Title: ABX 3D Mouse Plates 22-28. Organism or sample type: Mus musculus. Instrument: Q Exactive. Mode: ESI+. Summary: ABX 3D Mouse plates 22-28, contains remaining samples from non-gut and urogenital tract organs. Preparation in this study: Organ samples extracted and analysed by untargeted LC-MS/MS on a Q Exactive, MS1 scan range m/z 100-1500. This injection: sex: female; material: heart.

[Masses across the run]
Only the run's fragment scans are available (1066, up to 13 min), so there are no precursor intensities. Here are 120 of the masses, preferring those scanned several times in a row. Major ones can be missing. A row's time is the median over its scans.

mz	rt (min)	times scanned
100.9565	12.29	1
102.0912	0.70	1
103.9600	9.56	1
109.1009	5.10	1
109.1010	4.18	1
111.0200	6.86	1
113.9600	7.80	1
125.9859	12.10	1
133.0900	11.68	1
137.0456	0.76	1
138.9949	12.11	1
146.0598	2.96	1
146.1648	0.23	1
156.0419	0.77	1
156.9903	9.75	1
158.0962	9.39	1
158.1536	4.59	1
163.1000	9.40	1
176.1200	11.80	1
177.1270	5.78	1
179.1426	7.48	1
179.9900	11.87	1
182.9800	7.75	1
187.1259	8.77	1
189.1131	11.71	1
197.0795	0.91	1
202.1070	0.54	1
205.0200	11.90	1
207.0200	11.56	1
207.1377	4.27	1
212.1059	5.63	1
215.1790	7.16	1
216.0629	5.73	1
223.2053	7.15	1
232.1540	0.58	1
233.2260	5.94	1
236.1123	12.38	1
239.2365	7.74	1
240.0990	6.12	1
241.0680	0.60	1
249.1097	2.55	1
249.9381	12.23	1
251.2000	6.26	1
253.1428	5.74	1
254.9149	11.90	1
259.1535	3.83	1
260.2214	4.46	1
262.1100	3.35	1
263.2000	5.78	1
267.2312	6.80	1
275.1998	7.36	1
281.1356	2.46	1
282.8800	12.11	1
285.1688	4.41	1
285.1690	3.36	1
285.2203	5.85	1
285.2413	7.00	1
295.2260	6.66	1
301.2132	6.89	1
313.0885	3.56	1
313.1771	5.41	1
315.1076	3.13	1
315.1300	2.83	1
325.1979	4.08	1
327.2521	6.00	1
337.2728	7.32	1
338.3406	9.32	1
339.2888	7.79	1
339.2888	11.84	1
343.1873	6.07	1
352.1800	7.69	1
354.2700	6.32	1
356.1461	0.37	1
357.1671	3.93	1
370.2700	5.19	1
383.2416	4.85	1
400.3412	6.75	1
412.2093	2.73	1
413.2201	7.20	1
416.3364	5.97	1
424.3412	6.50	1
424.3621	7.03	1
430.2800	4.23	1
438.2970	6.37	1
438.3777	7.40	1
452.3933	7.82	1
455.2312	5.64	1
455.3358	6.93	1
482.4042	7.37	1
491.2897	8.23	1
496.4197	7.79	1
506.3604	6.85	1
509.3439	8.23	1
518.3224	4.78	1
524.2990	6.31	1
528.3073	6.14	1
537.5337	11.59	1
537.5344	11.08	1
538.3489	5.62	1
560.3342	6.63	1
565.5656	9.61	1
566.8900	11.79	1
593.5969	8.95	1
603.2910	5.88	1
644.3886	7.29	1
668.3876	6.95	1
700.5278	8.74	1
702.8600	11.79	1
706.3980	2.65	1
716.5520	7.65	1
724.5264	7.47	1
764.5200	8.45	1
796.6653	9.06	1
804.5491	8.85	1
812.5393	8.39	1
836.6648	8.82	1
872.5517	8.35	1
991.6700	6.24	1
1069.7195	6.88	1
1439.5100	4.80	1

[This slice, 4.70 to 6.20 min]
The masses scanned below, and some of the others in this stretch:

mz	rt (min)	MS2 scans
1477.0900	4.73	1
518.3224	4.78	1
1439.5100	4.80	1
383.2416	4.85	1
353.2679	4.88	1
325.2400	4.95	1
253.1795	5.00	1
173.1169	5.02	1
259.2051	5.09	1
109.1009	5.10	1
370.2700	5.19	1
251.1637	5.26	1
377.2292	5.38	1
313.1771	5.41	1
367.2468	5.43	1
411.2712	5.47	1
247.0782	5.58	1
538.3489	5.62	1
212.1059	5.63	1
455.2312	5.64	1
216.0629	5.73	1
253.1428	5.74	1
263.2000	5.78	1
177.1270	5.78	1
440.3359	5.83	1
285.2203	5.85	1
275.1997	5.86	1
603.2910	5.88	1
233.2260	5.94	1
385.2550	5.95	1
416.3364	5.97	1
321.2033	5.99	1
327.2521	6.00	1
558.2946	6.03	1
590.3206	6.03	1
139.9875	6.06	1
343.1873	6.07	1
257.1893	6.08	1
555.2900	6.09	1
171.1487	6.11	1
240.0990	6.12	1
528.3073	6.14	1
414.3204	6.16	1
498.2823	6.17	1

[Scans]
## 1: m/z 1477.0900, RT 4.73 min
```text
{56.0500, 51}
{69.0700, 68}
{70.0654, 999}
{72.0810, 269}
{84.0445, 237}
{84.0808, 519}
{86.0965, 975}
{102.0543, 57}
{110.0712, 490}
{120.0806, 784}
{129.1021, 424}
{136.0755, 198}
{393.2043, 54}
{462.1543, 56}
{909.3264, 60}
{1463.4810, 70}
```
By mass alone: 136.0755 C8H10NO+, 129.1021 C6H13N2O+, 120.0806 C8H10N+, 110.0712 C5H8N3+, 102.0543 C4H8NO2+, 86.0965 C5H12N+, 84.0808 C5H10N+, 84.0445 C4H6NO+, 72.0810 C4H10N+, 70.0654 C4H8N+, 69.0700 C5H9+, 56.0500 C3H6N+. Commonly read as 136.0755 (tyrosine immonium), 120.0806 (phenylalanine immonium), 110.0712 (histidine immonium), though other structures fit.

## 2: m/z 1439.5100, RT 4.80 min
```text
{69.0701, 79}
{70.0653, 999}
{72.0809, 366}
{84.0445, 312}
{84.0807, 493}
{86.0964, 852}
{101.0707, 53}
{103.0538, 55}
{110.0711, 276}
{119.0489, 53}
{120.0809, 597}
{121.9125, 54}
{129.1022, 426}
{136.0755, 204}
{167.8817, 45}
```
By mass alone: 136.0755 C8H10NO+, 129.1022 C6H13N2O+, 120.0809 C8H10N+, 110.0711 C5H8N3+, 103.0538 C8H7+, 101.0707 C4H9N2O+, 86.0964 C5H12N+, 84.0807 C5H10N+, 84.0445 C4H6NO+, 72.0809 C4H10N+, 70.0653 C4H8N+, 69.0701 C5H9+. Commonly read as 136.0755 (tyrosine immonium), 120.0809 (phenylalanine immonium), 110.0711 (histidine immonium), though other structures fit.

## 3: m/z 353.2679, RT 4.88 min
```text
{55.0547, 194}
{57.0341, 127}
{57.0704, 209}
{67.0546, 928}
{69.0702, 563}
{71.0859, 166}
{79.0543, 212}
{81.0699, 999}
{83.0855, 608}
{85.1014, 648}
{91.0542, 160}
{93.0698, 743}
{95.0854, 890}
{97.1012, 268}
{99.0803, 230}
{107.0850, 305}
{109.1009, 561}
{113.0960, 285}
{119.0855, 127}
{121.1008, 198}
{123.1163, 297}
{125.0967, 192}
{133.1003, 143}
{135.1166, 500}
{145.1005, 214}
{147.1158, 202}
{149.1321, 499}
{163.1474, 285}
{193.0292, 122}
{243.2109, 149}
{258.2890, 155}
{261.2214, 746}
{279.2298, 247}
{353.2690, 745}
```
A weak lead: MG 18:3, C21H36O4, [M+H]+.
Peak formulas, by exact mass: 55.0547: C4H7+; 57.0341: C3H5O+; 57.0704: C4H9+; 67.0546: C5H7+; 69.0702: C5H9+; 71.0859: C5H11+; 79.0543: C6H7+; 81.0699: C6H9+; 83.0855: C6H11+; 85.1014: C6H13+; 91.0542: C7H7+; 93.0698: C7H9+; 95.0854: C7H11+; 97.1012: C7H13+; 99.0803: C6H11O+; 107.0850: C8H11+; 109.1009: C8H13+; 113.0960: C7H13O+; 119.0855: C9H11+; 121.1008: C9H13+; 123.1163: C9H15+; 125.0967: C8H13O+; 133.1003: C10H13+; 135.1166: C10H15+; 145.1005: C11H13+; 147.1158: C11H15+; 149.1321: C11H17+; 163.1474: C12H19+; 243.2109: C18H27+; 261.2214: C18H29O+; 353.2690: precursor

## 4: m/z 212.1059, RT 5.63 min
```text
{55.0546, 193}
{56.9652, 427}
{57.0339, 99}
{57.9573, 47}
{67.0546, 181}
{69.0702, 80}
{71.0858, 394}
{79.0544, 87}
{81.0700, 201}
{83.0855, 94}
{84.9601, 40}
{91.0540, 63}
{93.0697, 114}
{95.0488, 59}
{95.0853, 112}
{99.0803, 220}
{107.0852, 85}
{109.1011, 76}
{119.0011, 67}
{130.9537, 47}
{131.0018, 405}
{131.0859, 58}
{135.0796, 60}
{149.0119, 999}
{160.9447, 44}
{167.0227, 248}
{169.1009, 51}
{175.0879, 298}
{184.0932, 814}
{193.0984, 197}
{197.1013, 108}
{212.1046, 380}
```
By mass alone: 169.1009 C13H13+, 131.0859 C10H11+, 109.1011 C8H13+, 107.0852 C8H11+, 95.0853 C7H11+, 95.0488 C6H7O+, 93.0697 C7H9+, 91.0540 C7H7+, 83.0855 C6H11+, 81.0700 C6H9+, 79.0544 C6H7+, 71.0858 C5H11+, 69.0702 C5H9+, 67.0546 C5H7+, 57.0339 C3H5O+, 55.0546 C4H7+.

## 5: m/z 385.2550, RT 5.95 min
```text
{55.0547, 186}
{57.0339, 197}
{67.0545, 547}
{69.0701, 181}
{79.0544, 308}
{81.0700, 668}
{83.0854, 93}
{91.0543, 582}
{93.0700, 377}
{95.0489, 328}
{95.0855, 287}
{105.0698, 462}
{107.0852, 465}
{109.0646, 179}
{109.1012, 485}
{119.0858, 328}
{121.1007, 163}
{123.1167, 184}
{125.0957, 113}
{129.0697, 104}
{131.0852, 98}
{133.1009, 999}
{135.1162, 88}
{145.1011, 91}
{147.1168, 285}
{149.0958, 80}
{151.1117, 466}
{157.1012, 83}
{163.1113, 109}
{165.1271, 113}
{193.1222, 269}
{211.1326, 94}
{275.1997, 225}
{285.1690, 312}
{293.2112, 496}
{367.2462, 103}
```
By mass alone: 165.1271 C11H17O+, 163.1113 C11H15O+, 157.1012 C12H13+, 151.1117 C10H15O+, 149.0958 C10H13O+, 147.1168 C11H15+, 145.1011 C11H13+, 135.1162 C10H15+, 133.1009 C10H13+, 131.0852 C10H11+, 129.0697 C10H9+, 125.0957 C8H13O+, 123.1167 C9H15+, 121.1007 C9H13+, 119.0858 C9H11+, 109.1012 C8H13+, 109.0646 C7H9O+, 107.0852 C8H11+, 105.0698 C8H9+, 95.0855 C7H11+, 95.0489 C6H7O+, 93.0700 C7H9+, 91.0543 C7H7+, 83.0854 C6H11+, 81.0700 C6H9+, 79.0544 C6H7+, 69.0701 C5H9+, 67.0545 C5H7+, 57.0339 C3H5O+, 55.0547 C4H7+. Commonly read as 91.0543 (benzyl or tropylium), though other structures fit. Formula candidates: C19H38NaO6+, score 0.23.

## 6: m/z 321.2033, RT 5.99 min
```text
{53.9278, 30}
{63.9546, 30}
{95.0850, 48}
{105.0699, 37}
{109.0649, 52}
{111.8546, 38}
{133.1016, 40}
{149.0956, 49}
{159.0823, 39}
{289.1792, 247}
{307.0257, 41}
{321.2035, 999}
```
Ion formula probably C17H30NaO4+. Another ion of the same compound would help confirm this.

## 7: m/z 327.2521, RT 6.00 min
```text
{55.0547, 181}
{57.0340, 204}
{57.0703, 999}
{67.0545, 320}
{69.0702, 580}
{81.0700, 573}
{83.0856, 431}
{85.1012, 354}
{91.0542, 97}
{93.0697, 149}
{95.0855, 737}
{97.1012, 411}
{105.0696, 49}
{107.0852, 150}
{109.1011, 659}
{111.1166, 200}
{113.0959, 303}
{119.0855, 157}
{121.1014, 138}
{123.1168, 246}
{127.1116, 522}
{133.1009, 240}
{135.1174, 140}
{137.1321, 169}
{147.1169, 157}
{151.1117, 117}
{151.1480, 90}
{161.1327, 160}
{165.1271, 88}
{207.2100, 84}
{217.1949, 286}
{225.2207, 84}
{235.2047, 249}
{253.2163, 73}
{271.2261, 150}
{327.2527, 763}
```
A weak lead: MG 16:1;O, C19H36O5, [M+H-H2O]+.
Peak formulas, by exact mass: 55.0547: C4H7+; 57.0340: C3H5O+; 57.0703: C4H9+; 67.0545: C5H7+; 69.0702: C5H9+; 81.0700: C6H9+; 83.0856: C6H11+; 85.1012: C6H13+; 91.0542: C7H7+; 93.0697: C7H9+; 95.0855: C7H11+; 97.1012: C7H13+; 105.0696: C8H9+; 107.0852: C8H11+; 109.1011: C8H13+; 111.1166: C8H15+; 113.0959: C7H13O+; 119.0855: C9H11+; 121.1014: C9H13+; 123.1168: C9H15+; 127.1116: C8H15O+; 133.1009: C10H13+; 135.1174: C10H15+; 137.1321: C10H17+; 147.1169: C11H15+; 151.1117: C10H15O+; 151.1480: C11H19+; 161.1327: C12H17+; 165.1271: C11H17O+; 207.2100: C15H27+; 217.1949: C16H25+; 225.2207: C15H29O+; 235.2047: C16H27O+; 253.2163: C16H29O2+; 271.2261: C16H31O3+; 327.2527: precursor

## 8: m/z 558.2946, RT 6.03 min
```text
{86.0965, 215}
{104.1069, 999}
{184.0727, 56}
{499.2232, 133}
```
A weak lead: LPC 18:2, C26H50NO7P, [M+K]+.
Peak formulas, by exact mass: 86.0965: C5H12N+; 104.1069: C5H14NO+; 499.2232: C23H41KO7P+

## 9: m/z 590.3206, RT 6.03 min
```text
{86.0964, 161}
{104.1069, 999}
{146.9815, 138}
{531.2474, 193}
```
A weak lead: LPC 22:6, C30H50NO7P, [M+Na]+.
Peak formulas, by exact mass: 86.0964: C5H12N+; 104.1069: C5H14NO+; 146.9815: C2H5NaO4P+; 531.2474: C27H41NaO7P+

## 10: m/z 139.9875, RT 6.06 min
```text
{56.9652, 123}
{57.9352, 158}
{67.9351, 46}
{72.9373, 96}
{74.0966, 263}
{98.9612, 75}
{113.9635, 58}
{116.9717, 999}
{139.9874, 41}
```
Reads as inorganic or metal-containing ion.

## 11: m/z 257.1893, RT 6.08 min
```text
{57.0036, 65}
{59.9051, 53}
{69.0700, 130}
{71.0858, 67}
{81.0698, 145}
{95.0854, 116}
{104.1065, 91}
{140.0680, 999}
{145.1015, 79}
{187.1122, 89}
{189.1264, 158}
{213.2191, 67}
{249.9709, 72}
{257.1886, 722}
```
Ion formula probably C18H25O+.

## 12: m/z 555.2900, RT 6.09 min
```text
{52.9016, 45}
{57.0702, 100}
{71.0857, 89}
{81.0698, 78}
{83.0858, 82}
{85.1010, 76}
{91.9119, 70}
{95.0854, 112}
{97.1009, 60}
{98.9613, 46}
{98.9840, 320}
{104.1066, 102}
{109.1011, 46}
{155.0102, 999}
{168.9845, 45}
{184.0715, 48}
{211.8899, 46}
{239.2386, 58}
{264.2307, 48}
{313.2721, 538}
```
Likely the lipid LPI 16:0 (C25H49O12P, [M+H-H2O]+).
Peak formulas, by exact mass: 57.0702: C4H9+; 71.0857: C5H11+; 81.0698: C6H9+; 83.0858: C6H11+; 85.1010: C6H13+; 95.0854: C7H11+; 97.1009: C7H13+; 98.9840: H4O4P+; 109.1011: C8H13+; 155.0102: C3H8O5P+; 313.2721: C19H37O3+

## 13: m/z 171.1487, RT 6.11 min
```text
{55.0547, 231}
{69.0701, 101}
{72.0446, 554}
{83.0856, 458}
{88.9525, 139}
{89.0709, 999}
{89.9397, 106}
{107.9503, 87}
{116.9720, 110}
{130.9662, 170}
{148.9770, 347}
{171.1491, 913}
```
Likely formula C9H18N2O ([M+H]+, ion C9H19N2O+).
Chance of each structure for C9H18N2O [M+H]+: 3-Cyclohexyl-1,1-dimethylurea, CN(C)C(=O)NC1CCCCC1 (49%); none of these (51%)
Peak formulas, by exact mass: 55.0547: C4H7+; 69.0701: C5H9+; 72.0446: C3H6NO+; 83.0856: C6H11+; 89.0709: C3H9N2O+; 171.1491: precursor

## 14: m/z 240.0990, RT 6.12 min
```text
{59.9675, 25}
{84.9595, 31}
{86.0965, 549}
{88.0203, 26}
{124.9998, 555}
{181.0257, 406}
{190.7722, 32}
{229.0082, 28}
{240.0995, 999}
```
Tentatively C[N+](C)(C)CCOP(=O)(O)OCCC=O or a related isomer (C8H19NO5P, [M]+). Class: Organic phosphoric acids and derivatives.
Peak formulas, by exact mass: 86.0965: C5H12N+; 124.9998: C2H6O4P+; 181.0257: C5H10O5P+; 240.0995: precursor

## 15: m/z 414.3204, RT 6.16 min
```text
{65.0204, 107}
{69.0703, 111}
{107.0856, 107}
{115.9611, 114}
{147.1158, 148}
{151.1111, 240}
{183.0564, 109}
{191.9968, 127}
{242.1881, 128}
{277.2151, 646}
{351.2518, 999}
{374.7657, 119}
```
Ion formula probably C23H44NO5+.
Peak formulas, by exact mass: 69.0703: C5H9+; 107.0856: C8H11+; 147.1158: C11H15+; 151.1111: C10H15O+; 351.2518: C21H35O4+

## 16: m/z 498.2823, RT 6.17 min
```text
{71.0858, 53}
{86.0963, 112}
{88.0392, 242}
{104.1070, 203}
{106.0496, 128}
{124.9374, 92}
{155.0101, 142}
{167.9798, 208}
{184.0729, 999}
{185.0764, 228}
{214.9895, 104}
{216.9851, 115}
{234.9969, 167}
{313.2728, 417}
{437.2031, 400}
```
A weak lead: LPS 16:0, C22H44NO9P, [M+H]+.
Peak formulas, by exact mass: 71.0858: C5H11+; 86.0963: C5H12N+; 88.0392: C3H6NO2+; 104.1070: C5H14NO+; 106.0496: C3H8NO3+; 155.0101: C3H8O5P+; 184.0729: C5H15NO4P+; 313.2728: C19H37O3+

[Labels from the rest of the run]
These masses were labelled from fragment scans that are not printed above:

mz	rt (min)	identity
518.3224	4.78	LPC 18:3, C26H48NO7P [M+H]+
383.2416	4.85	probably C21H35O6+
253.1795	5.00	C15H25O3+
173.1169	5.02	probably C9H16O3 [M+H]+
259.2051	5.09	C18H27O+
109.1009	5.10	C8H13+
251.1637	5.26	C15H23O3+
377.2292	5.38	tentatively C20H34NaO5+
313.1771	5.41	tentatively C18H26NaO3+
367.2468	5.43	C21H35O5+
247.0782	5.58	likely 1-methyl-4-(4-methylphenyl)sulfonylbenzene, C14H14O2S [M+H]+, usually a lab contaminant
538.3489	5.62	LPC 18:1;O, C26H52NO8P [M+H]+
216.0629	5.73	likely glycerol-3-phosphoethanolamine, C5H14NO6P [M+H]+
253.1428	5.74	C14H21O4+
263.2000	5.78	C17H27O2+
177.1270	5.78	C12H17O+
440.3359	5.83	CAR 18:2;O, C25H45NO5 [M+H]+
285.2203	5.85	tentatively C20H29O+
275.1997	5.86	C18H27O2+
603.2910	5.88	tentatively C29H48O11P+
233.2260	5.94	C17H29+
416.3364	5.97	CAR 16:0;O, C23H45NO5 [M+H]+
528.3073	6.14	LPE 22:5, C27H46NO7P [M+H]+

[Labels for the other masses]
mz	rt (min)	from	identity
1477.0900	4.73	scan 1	unknown
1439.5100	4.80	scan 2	unknown
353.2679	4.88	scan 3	tentatively MG 18:3, C21H36O4 [M+H]+
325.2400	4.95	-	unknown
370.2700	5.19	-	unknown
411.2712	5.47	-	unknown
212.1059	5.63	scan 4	unknown
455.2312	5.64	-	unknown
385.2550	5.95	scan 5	unknown
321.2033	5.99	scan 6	tentatively C17H30NaO4+
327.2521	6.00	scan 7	tentatively MG 16:1;O, C19H36O5 [M+H-H2O]+
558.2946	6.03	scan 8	tentatively LPC 18:2, C26H50NO7P [M+K]+
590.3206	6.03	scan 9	tentatively LPC 22:6, C30H50NO7P [M+Na]+
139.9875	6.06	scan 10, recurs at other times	probably an inorganic or metal-containing ion (perhaps background, or a peak's tail)
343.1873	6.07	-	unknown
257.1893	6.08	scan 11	tentatively C18H25O+
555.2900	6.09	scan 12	likely LPI 16:0, C25H49O12P [M+H-H2O]+
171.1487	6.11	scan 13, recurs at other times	probably C9H18N2O [M+H]+ (perhaps background, or a peak's tail)
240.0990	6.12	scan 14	tentatively C[N+](C)(C)CCOP(=O)(O)OCCC=O or an isomer, C8H19NO5P [M]+
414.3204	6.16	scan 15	tentatively C23H44NO5+
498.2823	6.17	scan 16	tentatively LPS 16:0, C22H44NO9P [M+H]+